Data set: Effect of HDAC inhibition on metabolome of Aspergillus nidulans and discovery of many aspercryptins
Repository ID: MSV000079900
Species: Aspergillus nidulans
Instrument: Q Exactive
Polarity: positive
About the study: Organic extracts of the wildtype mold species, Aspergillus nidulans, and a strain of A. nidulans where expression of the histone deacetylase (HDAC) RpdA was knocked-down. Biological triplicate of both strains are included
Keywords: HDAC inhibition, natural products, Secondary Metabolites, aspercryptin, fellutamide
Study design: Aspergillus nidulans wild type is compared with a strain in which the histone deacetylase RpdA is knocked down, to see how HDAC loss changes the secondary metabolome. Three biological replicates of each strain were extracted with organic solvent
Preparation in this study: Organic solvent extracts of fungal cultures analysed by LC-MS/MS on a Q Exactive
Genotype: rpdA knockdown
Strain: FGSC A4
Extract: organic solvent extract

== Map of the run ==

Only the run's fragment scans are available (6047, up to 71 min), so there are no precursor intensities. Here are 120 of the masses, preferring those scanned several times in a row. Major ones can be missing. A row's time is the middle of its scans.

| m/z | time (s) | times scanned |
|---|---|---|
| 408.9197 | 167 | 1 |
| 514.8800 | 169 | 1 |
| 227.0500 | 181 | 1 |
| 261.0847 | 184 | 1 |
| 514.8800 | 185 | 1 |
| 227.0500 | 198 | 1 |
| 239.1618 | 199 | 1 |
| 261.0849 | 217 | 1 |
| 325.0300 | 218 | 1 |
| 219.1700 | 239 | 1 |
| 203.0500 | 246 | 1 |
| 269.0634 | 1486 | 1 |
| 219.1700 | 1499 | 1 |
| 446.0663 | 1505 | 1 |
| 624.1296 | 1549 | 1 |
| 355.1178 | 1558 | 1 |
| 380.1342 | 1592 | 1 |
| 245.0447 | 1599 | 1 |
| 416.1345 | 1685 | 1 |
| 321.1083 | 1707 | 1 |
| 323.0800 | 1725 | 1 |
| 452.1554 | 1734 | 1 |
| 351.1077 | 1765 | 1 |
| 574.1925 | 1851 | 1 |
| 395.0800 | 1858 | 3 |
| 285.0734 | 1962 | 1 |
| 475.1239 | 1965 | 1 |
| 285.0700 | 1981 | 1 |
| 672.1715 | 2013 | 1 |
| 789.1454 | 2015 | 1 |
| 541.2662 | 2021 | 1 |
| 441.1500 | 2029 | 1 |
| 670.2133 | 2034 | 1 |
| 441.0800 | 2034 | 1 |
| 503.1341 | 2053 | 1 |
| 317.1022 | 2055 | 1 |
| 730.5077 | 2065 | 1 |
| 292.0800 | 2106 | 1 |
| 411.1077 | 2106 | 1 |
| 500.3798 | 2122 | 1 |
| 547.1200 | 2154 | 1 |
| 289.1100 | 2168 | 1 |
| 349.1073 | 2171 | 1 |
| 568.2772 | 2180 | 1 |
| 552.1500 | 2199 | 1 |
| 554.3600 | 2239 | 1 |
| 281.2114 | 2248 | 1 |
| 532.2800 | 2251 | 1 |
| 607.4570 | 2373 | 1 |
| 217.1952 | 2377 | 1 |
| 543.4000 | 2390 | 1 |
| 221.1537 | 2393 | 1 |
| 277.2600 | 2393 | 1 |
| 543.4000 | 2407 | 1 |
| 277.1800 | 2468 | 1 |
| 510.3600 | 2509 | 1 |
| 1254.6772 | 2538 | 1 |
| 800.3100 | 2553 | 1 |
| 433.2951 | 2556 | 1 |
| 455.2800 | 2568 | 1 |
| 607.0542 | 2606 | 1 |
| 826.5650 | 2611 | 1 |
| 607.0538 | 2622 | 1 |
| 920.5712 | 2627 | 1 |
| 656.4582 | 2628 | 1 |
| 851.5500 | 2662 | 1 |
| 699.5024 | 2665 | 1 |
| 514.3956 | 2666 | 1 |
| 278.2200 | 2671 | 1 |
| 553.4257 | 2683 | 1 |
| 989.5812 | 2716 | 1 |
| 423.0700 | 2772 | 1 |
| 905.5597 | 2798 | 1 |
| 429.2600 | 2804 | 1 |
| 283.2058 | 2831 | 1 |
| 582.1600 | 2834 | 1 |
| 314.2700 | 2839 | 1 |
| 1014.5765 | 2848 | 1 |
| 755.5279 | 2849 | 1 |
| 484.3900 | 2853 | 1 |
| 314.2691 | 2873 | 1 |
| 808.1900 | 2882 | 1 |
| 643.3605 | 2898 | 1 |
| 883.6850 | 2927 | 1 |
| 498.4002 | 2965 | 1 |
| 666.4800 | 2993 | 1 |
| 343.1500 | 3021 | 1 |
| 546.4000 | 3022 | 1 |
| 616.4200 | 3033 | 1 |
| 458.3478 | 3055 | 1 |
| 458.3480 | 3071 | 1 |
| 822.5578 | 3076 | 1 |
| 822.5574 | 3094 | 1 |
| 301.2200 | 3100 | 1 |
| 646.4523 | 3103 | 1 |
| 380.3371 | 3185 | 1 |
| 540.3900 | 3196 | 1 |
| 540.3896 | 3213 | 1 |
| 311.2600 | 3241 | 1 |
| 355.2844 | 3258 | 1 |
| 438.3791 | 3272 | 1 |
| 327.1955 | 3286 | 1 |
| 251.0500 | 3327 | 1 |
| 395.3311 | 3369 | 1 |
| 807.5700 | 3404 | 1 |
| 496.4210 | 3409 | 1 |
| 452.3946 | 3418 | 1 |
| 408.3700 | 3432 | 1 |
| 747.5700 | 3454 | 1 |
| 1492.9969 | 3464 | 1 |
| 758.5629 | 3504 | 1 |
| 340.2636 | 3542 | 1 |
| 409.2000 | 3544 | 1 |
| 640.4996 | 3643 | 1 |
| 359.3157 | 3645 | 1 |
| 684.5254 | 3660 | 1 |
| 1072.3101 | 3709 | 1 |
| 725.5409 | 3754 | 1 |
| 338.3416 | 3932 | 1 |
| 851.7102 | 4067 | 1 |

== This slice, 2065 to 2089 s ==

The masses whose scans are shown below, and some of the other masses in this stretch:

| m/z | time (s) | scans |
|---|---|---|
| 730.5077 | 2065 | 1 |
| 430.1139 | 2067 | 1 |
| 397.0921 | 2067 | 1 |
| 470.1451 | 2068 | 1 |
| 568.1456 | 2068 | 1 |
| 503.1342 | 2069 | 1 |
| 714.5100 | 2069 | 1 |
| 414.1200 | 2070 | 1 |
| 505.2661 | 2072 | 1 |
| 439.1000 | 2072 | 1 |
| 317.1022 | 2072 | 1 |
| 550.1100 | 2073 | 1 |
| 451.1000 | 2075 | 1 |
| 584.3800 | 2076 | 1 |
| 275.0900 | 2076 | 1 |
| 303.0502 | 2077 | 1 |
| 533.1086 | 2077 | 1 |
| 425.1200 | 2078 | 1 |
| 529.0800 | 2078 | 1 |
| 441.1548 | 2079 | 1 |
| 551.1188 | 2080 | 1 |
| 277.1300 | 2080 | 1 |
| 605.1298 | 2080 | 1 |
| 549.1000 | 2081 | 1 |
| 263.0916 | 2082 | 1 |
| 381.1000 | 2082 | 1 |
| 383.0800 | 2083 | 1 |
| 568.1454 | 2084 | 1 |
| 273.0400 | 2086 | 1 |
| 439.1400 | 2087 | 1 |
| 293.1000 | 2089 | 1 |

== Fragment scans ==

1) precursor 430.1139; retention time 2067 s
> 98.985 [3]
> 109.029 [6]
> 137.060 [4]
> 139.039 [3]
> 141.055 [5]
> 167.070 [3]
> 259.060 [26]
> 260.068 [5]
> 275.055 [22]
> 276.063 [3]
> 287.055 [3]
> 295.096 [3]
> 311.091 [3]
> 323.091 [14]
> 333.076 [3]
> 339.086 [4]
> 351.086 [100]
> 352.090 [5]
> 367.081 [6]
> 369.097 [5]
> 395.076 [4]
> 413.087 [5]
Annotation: Best ion formula, uncertain: C21H20NO9+.

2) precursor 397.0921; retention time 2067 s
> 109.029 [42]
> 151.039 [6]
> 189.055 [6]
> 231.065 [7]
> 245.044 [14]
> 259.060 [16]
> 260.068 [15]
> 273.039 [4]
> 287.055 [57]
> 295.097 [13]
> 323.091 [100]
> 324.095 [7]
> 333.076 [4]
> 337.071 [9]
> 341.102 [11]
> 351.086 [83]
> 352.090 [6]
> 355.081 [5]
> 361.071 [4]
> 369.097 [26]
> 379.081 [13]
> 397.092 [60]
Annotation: Ion C21H17O8+, likely [M+H]+ of C21H16O8; structure open.
Peak formulas, by exact mass: 109.029 C6H5O2+; 151.039 C8H7O3+; 189.055 C11H9O3+; 231.065 C13H11O4+; 245.044 C13H9O5+; 259.060 C14H11O5+; 260.068 C14H12O5+•; 287.055 C15H11O6+; 295.097 C18H15O4+; 333.076 C20H13O5+ loss of CH2O2 + H2O; 341.102 C19H17O6+ loss of C2O2; 351.086 C20H15O6+ loss of CH2O2; 361.071 C21H13O6+ loss of 2 H2O; 369.097 C20H17O7+ loss of CO; 379.081 C21H15O7+ loss of H2O; 397.092 precursor
Ranked candidates for C21H16O8 [M+H]+: 26% CC1=CC(=O)C2(O)C(=O)C3=C(O)C(=O)C4=C(Oc5cc(C)cc(O)c5O4)C3(C)C12; 17% CC1=CC(=O)C2(O)C(=O)C3=C(O)C(=O)C4=C(Oc5c(O)cc(C)cc5O4)C3(C)C12; 57% not listed

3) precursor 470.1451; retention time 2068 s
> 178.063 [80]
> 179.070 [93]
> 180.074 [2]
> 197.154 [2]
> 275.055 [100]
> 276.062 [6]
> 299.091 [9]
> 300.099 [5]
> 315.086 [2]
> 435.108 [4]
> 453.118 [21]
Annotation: Ion C24H24NO9+, likely [M+NH4]+ of C24H20O9; structure open.
Peak formulas, by exact mass: 178.063 C10H10O3+•; 179.070 C10H11O3+; 299.091 C17H15O5+; 453.118 C24H21O9+ loss of NH3

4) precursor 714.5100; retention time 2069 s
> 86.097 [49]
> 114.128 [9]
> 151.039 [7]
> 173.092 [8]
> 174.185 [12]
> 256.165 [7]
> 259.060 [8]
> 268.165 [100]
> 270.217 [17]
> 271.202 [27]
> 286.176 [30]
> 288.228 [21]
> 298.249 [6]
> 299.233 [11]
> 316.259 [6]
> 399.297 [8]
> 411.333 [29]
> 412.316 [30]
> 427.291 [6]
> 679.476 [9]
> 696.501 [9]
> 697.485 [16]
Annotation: Losses from the precursor: NH3 to 697.485. By mass alone: 174.185 C10H24NO+, 173.092 C7H13N2O3+, 114.128 C7H16N+, 86.097 C5H12N+. Commonly read as 86.097 (leucine or isoleucine immonium), though other structures fit.

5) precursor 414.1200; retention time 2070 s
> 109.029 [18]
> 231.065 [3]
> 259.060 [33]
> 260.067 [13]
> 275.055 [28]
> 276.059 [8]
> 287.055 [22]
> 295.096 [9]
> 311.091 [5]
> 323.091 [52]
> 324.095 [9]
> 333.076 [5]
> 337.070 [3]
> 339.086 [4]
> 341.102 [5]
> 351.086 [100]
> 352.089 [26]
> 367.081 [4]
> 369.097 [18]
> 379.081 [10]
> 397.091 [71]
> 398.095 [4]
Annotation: Ion C21H20NO8+, likely [M+NH4]+ of C21H16O8; structure open.

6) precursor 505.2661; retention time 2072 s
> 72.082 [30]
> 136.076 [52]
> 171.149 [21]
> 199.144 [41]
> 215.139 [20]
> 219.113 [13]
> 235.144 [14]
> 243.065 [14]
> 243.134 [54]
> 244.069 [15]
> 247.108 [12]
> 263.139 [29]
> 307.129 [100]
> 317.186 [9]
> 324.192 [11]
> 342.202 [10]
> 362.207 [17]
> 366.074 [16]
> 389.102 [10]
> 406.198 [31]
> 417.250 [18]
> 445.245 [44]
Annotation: By mass alone: 136.076 C8H10NO+, 72.082 C4H10N+. Commonly read as 136.076 (tyrosine immonium), though other structures fit. Formula candidates: C25H37N4O7+ 0.18.

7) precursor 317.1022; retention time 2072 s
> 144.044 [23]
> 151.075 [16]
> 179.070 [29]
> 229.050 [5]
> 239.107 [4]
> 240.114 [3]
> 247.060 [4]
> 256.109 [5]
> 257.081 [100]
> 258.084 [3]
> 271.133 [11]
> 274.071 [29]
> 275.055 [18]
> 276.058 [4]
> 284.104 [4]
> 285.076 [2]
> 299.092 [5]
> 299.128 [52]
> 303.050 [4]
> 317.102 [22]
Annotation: Ion C17H17O6+, likely [M+H]+ of C17H16O6; structure open.
Peak formulas, by exact mass: 151.075 C9H11O2+; 179.070 C10H11O3+; 229.050 C13H9O4+ loss of C4H8O2; 239.107 C16H15O2+ loss of CH2O4; 257.081 C15H13O4+ loss of C2H4O2; 275.055 C14H11O6+ loss of C3H6; 299.092 C17H15O5+ loss of H2O; 317.102 precursor

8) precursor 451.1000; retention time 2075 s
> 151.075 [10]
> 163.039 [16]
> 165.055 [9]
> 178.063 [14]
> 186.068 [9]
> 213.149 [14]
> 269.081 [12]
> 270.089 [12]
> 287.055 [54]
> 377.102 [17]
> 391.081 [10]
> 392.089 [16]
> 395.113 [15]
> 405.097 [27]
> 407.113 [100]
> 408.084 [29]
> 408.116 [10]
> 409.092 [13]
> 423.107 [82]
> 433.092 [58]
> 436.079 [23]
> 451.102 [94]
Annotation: Best ion formula, uncertain: C22H20NaO9+. Another ion of the same compound would help confirm this.
Peak formulas, by exact mass: 151.075 C9H11O2+; 163.039 C9H7O3+; 165.055 C9H9O3+; 178.063 C10H10O3+•; 269.081 C16H13O4+; 270.089 C16H14O4+•; 287.055 C15H11O6+; 391.081 C20H16NaO7+ loss of C2H4O2; 392.089 C20H17NaO7+•; 405.097 C21H18NaO7+ loss of CH2O2; 407.113 C21H20NaO7+ loss of CO2; 409.092 C20H18NaO8+ loss of C2H2O; 423.107 C21H20NaO8+ loss of CO; 433.092 C22H18NaO8+ loss of H2O; 436.079 C21H17NaO9+•; 451.102 precursor

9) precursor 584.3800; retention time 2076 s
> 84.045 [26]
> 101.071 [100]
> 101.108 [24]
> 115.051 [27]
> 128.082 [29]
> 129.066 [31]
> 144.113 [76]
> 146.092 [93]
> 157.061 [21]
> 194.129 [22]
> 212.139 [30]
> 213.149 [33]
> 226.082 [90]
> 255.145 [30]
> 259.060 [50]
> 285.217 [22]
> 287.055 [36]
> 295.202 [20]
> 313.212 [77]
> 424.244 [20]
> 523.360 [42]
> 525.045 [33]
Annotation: By mass alone: 157.061 C6H9N2O3+, 146.092 C5H12N3O2+, 144.113 C6H14N3O+, 129.066 C5H9N2O2+, 128.082 C5H10N3O+, 115.051 C4H7N2O2+, 101.108 C5H13N2+, 101.071 C4H9N2O+, 84.045 C4H6NO+. Commonly read as 84.045 (glutamate or glutamine fragment), though other structures fit.

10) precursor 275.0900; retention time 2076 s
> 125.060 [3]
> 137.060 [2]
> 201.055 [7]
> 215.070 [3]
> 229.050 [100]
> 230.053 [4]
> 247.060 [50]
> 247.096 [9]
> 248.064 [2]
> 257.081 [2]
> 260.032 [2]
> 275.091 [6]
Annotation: Losses from the precursor: C2H4 to 247.060, C2H6O to 229.050.

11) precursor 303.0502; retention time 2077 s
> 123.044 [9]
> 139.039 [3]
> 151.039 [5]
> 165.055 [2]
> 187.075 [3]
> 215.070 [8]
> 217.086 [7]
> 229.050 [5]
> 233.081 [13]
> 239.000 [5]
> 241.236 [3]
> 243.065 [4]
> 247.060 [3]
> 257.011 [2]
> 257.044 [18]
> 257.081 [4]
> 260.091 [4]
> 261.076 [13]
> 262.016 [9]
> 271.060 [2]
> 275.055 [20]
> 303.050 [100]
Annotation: Ion formula C15H11O7+; adduct and structure open.
Peak formulas, by exact mass: 123.044 C7H7O2+; 139.039 C7H7O3+; 151.039 C8H7O3+; 187.075 C12H11O2+; 215.070 C13H11O3+ loss of C2O4; 229.050 C13H9O4+ loss of C2H2O3; 247.060 C13H11O5+ loss of C2O2; 257.044 C14H9O5+ loss of CH2O2; 275.055 C14H11O6+ loss of CO; 303.050 precursor

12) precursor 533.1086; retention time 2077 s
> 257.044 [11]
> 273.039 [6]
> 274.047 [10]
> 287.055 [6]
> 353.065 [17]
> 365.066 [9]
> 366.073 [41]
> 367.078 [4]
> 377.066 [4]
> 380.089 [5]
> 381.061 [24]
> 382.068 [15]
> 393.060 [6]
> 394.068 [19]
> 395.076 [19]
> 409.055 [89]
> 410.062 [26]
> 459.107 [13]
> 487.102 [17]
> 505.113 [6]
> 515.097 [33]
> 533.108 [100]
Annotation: Ion C28H21O11+, likely [M+H]+ of C28H20O11; structure open.
Peak formulas, by exact mass: 257.044 C14H9O5+; 287.055 C15H11O6+; 353.065 C19H13O7+; 365.066 C20H13O7+; 366.073 C20H14O7+•; 377.066 C21H13O7+; 381.061 C20H13O8+; 409.055 C21H13O9+; 459.107 C26H19O8+ loss of C2H2O3; 487.102 C27H19O9+ loss of CH2O2; 505.113 C27H21O10+ loss of CO; 515.097 C28H19O10+ loss of H2O; 533.108 precursor

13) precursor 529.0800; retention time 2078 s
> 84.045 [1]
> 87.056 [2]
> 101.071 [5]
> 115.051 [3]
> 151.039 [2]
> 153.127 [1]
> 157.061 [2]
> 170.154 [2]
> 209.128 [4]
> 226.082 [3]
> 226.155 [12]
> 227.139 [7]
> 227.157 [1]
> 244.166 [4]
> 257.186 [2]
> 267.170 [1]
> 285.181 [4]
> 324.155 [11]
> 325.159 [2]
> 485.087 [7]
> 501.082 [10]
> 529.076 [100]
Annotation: By mass alone: 157.061 C6H9N2O3+, 151.039 C8H7O3+, 115.051 C4H7N2O2+, 101.071 C4H9N2O+, 87.056 C3H7N2O+, 84.045 C4H6NO+.

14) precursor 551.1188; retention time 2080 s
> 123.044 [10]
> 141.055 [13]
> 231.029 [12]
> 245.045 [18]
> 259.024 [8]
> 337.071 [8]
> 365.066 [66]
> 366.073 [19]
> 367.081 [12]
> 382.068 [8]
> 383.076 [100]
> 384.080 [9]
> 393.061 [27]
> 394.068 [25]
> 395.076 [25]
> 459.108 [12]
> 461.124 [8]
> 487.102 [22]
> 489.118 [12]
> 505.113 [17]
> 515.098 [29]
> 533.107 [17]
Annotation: Ion C28H23O12+, likely [M+H]+ of C28H22O12; structure open.
Peak formulas, by exact mass: 123.044 C7H7O2+; 141.055 C7H9O3+; 231.029 C12H7O5+; 245.045 C13H9O5+; 259.024 C13H7O6+; 337.071 C19H13O6+; 365.066 C20H13O7+; 383.076 C20H15O8+; 393.061 C21H13O8+; 394.068 C21H14O8+•; 395.076 C21H15O8+; 459.108 C26H19O8+ loss of C2H4O4; 461.124 C26H21O8+ loss of C2H2O4; 487.102 C27H19O9+ loss of CH2O2 + H2O; 489.118 C27H21O9+ loss of CH2O3; 505.113 C27H21O10+ loss of CH2O2; 515.098 C28H19O10+ loss of 2 H2O

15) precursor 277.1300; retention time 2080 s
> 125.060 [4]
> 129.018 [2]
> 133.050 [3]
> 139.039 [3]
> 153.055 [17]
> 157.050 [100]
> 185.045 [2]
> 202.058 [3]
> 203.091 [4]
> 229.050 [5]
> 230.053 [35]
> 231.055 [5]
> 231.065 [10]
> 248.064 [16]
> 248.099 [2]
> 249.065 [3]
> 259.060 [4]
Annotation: Tentatively Triethyl citrate, CCOC(=O)CC(O)(CC(=O)OCC)C(=O)OCC or a related isomer (C12H20O7, [M+H]+).
Peak formulas, by exact mass: 125.060 C7H9O2+; 157.050 C7H9O4+; 203.091 C9H15O5+ loss of C3H6O2
Ranked candidates for C12H20O7 [M+H]+: 42% Triethyl citrate, CCOC(=O)CC(O)(CC(=O)OCC)C(=O)OCC; 58% not listed

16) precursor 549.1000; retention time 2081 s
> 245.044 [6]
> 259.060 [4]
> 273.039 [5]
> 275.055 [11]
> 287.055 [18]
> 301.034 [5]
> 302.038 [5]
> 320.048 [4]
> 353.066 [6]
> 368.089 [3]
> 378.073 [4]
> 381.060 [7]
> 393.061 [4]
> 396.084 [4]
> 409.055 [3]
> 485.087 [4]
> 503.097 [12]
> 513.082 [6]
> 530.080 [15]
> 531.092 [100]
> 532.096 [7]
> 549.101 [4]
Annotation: Losses from the precursor: H2O to 531.092, CH2O2 to 503.097. Formula candidates: C24H25N2O9S2+ 0.51; C15H27N4O14P2+ 0.38. Top candidate: [M+H]+ of C24H24N2O9S2. Under C24H25N2O9S2+: fragments: 531.092 C24H23N2O8S2+, 513.082 C24H21N2O7S2+, 503.097 C23H23N2O7S2+, 381.060 C20H13O8+, 302.038 C8H16NO7S2+, 301.034 C7H13N2O9S+, 273.039 C6H13N2O8S+.

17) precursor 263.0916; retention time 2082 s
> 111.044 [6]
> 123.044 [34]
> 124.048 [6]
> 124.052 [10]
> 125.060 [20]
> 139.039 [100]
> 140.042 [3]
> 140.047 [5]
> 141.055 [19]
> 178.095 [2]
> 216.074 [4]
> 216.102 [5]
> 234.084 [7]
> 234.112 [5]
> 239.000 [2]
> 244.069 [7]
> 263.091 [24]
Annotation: Ion C14H15O5+, likely [M+H]+ of C14H14O5; structure open. Class: Benzene and substituted derivatives.
Peak formulas, by exact mass: 111.044 C6H7O2+; 123.044 C7H7O2+; 124.052 C7H8O2+•; 125.060 C7H9O2+; 139.039 C7H7O3+; 141.055 C7H9O3+; 263.091 precursor
Ranked candidates for C14H14O5 [M+H]+: 22% violaceol i, Cc1cc(O)c(O)c(Oc2cc(C)cc(O)c2O)c1; 17% violaceol-II, Cc1cc(O)c(Oc2cc(C)cc(O)c2O)c(O)c1; 5% 3-(2,3-dihydroxy-6-methylphenoxy)-4-methylbenzene-1,2-diol, Cc1ccc(O)c(O)c1Oc1c(C)ccc(O)c1O; 3% 3-(2,3-dihydroxy-4-methylphenoxy)-6-methylbenzene-1,2-diol, Cc1ccc(Oc2ccc(C)c(O)c2O)c(O)c1O; 53% not listed

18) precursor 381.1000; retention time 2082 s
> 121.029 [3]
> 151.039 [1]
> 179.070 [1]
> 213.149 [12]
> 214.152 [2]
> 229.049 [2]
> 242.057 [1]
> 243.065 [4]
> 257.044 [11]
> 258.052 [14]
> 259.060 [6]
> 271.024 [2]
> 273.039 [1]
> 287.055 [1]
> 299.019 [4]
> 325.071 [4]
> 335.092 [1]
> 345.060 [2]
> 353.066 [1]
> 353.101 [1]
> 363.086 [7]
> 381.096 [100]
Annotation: By mass alone: 151.039 C8H7O3+. Formula candidates: C18H21O7S+ 0.33.

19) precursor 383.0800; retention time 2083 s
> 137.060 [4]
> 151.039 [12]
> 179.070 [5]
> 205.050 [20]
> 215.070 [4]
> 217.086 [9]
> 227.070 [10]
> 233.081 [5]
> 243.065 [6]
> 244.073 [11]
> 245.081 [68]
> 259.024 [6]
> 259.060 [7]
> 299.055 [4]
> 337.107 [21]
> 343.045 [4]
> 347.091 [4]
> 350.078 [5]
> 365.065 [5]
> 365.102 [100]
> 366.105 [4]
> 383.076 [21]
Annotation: Reads as metal adduct ion.

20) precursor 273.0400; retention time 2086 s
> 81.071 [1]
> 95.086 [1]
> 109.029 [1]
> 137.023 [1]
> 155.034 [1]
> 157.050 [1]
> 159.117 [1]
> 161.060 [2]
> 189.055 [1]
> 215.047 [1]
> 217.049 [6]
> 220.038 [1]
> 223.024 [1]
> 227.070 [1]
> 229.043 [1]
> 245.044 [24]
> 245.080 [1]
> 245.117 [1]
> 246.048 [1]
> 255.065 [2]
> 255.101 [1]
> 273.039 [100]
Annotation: Best ion formula, uncertain: C14H9O6+. May be an in-source fragment.
Peak formulas, by exact mass: 137.023 C7H5O3+; 189.055 C11H9O3+ loss of C3O3; 217.049 C12H9O4+ loss of C2O2; 245.044 C13H9O5+ loss of CO; 273.039 precursor

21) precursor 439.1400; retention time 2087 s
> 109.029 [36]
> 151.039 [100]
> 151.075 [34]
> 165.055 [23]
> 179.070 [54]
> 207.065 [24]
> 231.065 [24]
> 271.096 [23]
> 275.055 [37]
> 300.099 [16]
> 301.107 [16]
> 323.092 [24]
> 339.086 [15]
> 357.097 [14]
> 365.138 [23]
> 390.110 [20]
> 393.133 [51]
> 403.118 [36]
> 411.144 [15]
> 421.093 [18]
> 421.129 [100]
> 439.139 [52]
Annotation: Ion C24H23O8+, likely [M+H]+ of C24H22O8; structure open.
Peak formulas, by exact mass: 109.029 C6H5O2+; 151.039 C8H7O3+; 151.075 C9H11O2+; 165.055 C9H9O3+; 179.070 C10H11O3+; 207.065 C11H11O4+; 231.065 C13H11O4+; 271.096 C16H15O4+; 275.055 C14H11O6+; 300.099 C17H16O5+•; 301.107 C17H17O5+; 323.092 C19H15O5+; 339.086 C19H15O6+; 365.138 C22H21O5+ loss of C2H2O3; 390.110 C23H18O6+•; 393.133 C23H21O6+ loss of CH2O2; 403.118 C24H19O6+ loss of 2 H2O; 411.144 C23H23O7+ loss of CO; 421.129 C24H21O7+ loss of H2O; 439.139 precursor

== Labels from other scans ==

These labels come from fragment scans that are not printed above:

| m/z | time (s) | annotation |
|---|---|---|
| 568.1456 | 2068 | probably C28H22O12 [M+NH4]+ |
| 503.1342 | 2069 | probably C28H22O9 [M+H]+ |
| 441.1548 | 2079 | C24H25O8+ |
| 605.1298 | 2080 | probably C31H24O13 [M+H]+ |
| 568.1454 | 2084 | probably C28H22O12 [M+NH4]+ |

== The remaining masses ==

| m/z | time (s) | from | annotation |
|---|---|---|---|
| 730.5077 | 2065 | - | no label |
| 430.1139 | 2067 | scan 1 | tentatively C21H20NO9+ |
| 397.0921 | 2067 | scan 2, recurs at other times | probably C21H16O8 [M+H]+ (perhaps background, or a peak's tail) |
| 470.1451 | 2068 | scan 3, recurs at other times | probably C24H20O9 [M+NH4]+ (perhaps background, or a peak's tail) |
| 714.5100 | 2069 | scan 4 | no label |
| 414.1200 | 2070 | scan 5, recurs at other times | probably C21H16O8 [M+NH4]+ (perhaps background, or a peak's tail) |
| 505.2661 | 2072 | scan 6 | no label |
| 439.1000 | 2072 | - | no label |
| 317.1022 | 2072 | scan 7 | probably C17H16O6 [M+H]+ |
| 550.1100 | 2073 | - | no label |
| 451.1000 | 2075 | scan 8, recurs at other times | tentatively C22H20NaO9+ (perhaps background, or a peak's tail) |
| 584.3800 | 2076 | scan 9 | no label |
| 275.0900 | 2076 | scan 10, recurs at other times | no label (perhaps background, or a peak's tail) |
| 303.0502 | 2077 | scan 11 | C15H11O7+ |
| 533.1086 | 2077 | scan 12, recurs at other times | probably C28H20O11 [M+H]+ (perhaps background, or a peak's tail) |
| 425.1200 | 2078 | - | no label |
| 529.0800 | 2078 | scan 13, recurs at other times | no label (perhaps background, or a peak's tail) |
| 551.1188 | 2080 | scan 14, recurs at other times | probably C28H22O12 [M+H]+ (perhaps background, or a peak's tail) |
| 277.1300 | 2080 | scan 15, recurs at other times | tentatively Triethyl citrate or an isomer, C12H20O7 [M+H]+, usually a lab contaminant (perhaps background, or a peak's tail) |
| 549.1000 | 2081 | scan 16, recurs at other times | no label (perhaps background, or a peak's tail) |
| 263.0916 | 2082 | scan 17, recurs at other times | probably C14H14O5 [M+H]+ (perhaps background, or a peak's tail) |
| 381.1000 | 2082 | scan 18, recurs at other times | no label (perhaps background, or a peak's tail) |
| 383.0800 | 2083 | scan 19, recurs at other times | probably a metal adduct ion (perhaps background, or a peak's tail) |
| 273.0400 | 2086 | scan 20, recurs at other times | tentatively C14H9O6+ (perhaps background, or a peak's tail) |
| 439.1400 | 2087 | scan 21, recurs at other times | probably C24H22O8 [M+H]+ (perhaps background, or a peak's tail) |
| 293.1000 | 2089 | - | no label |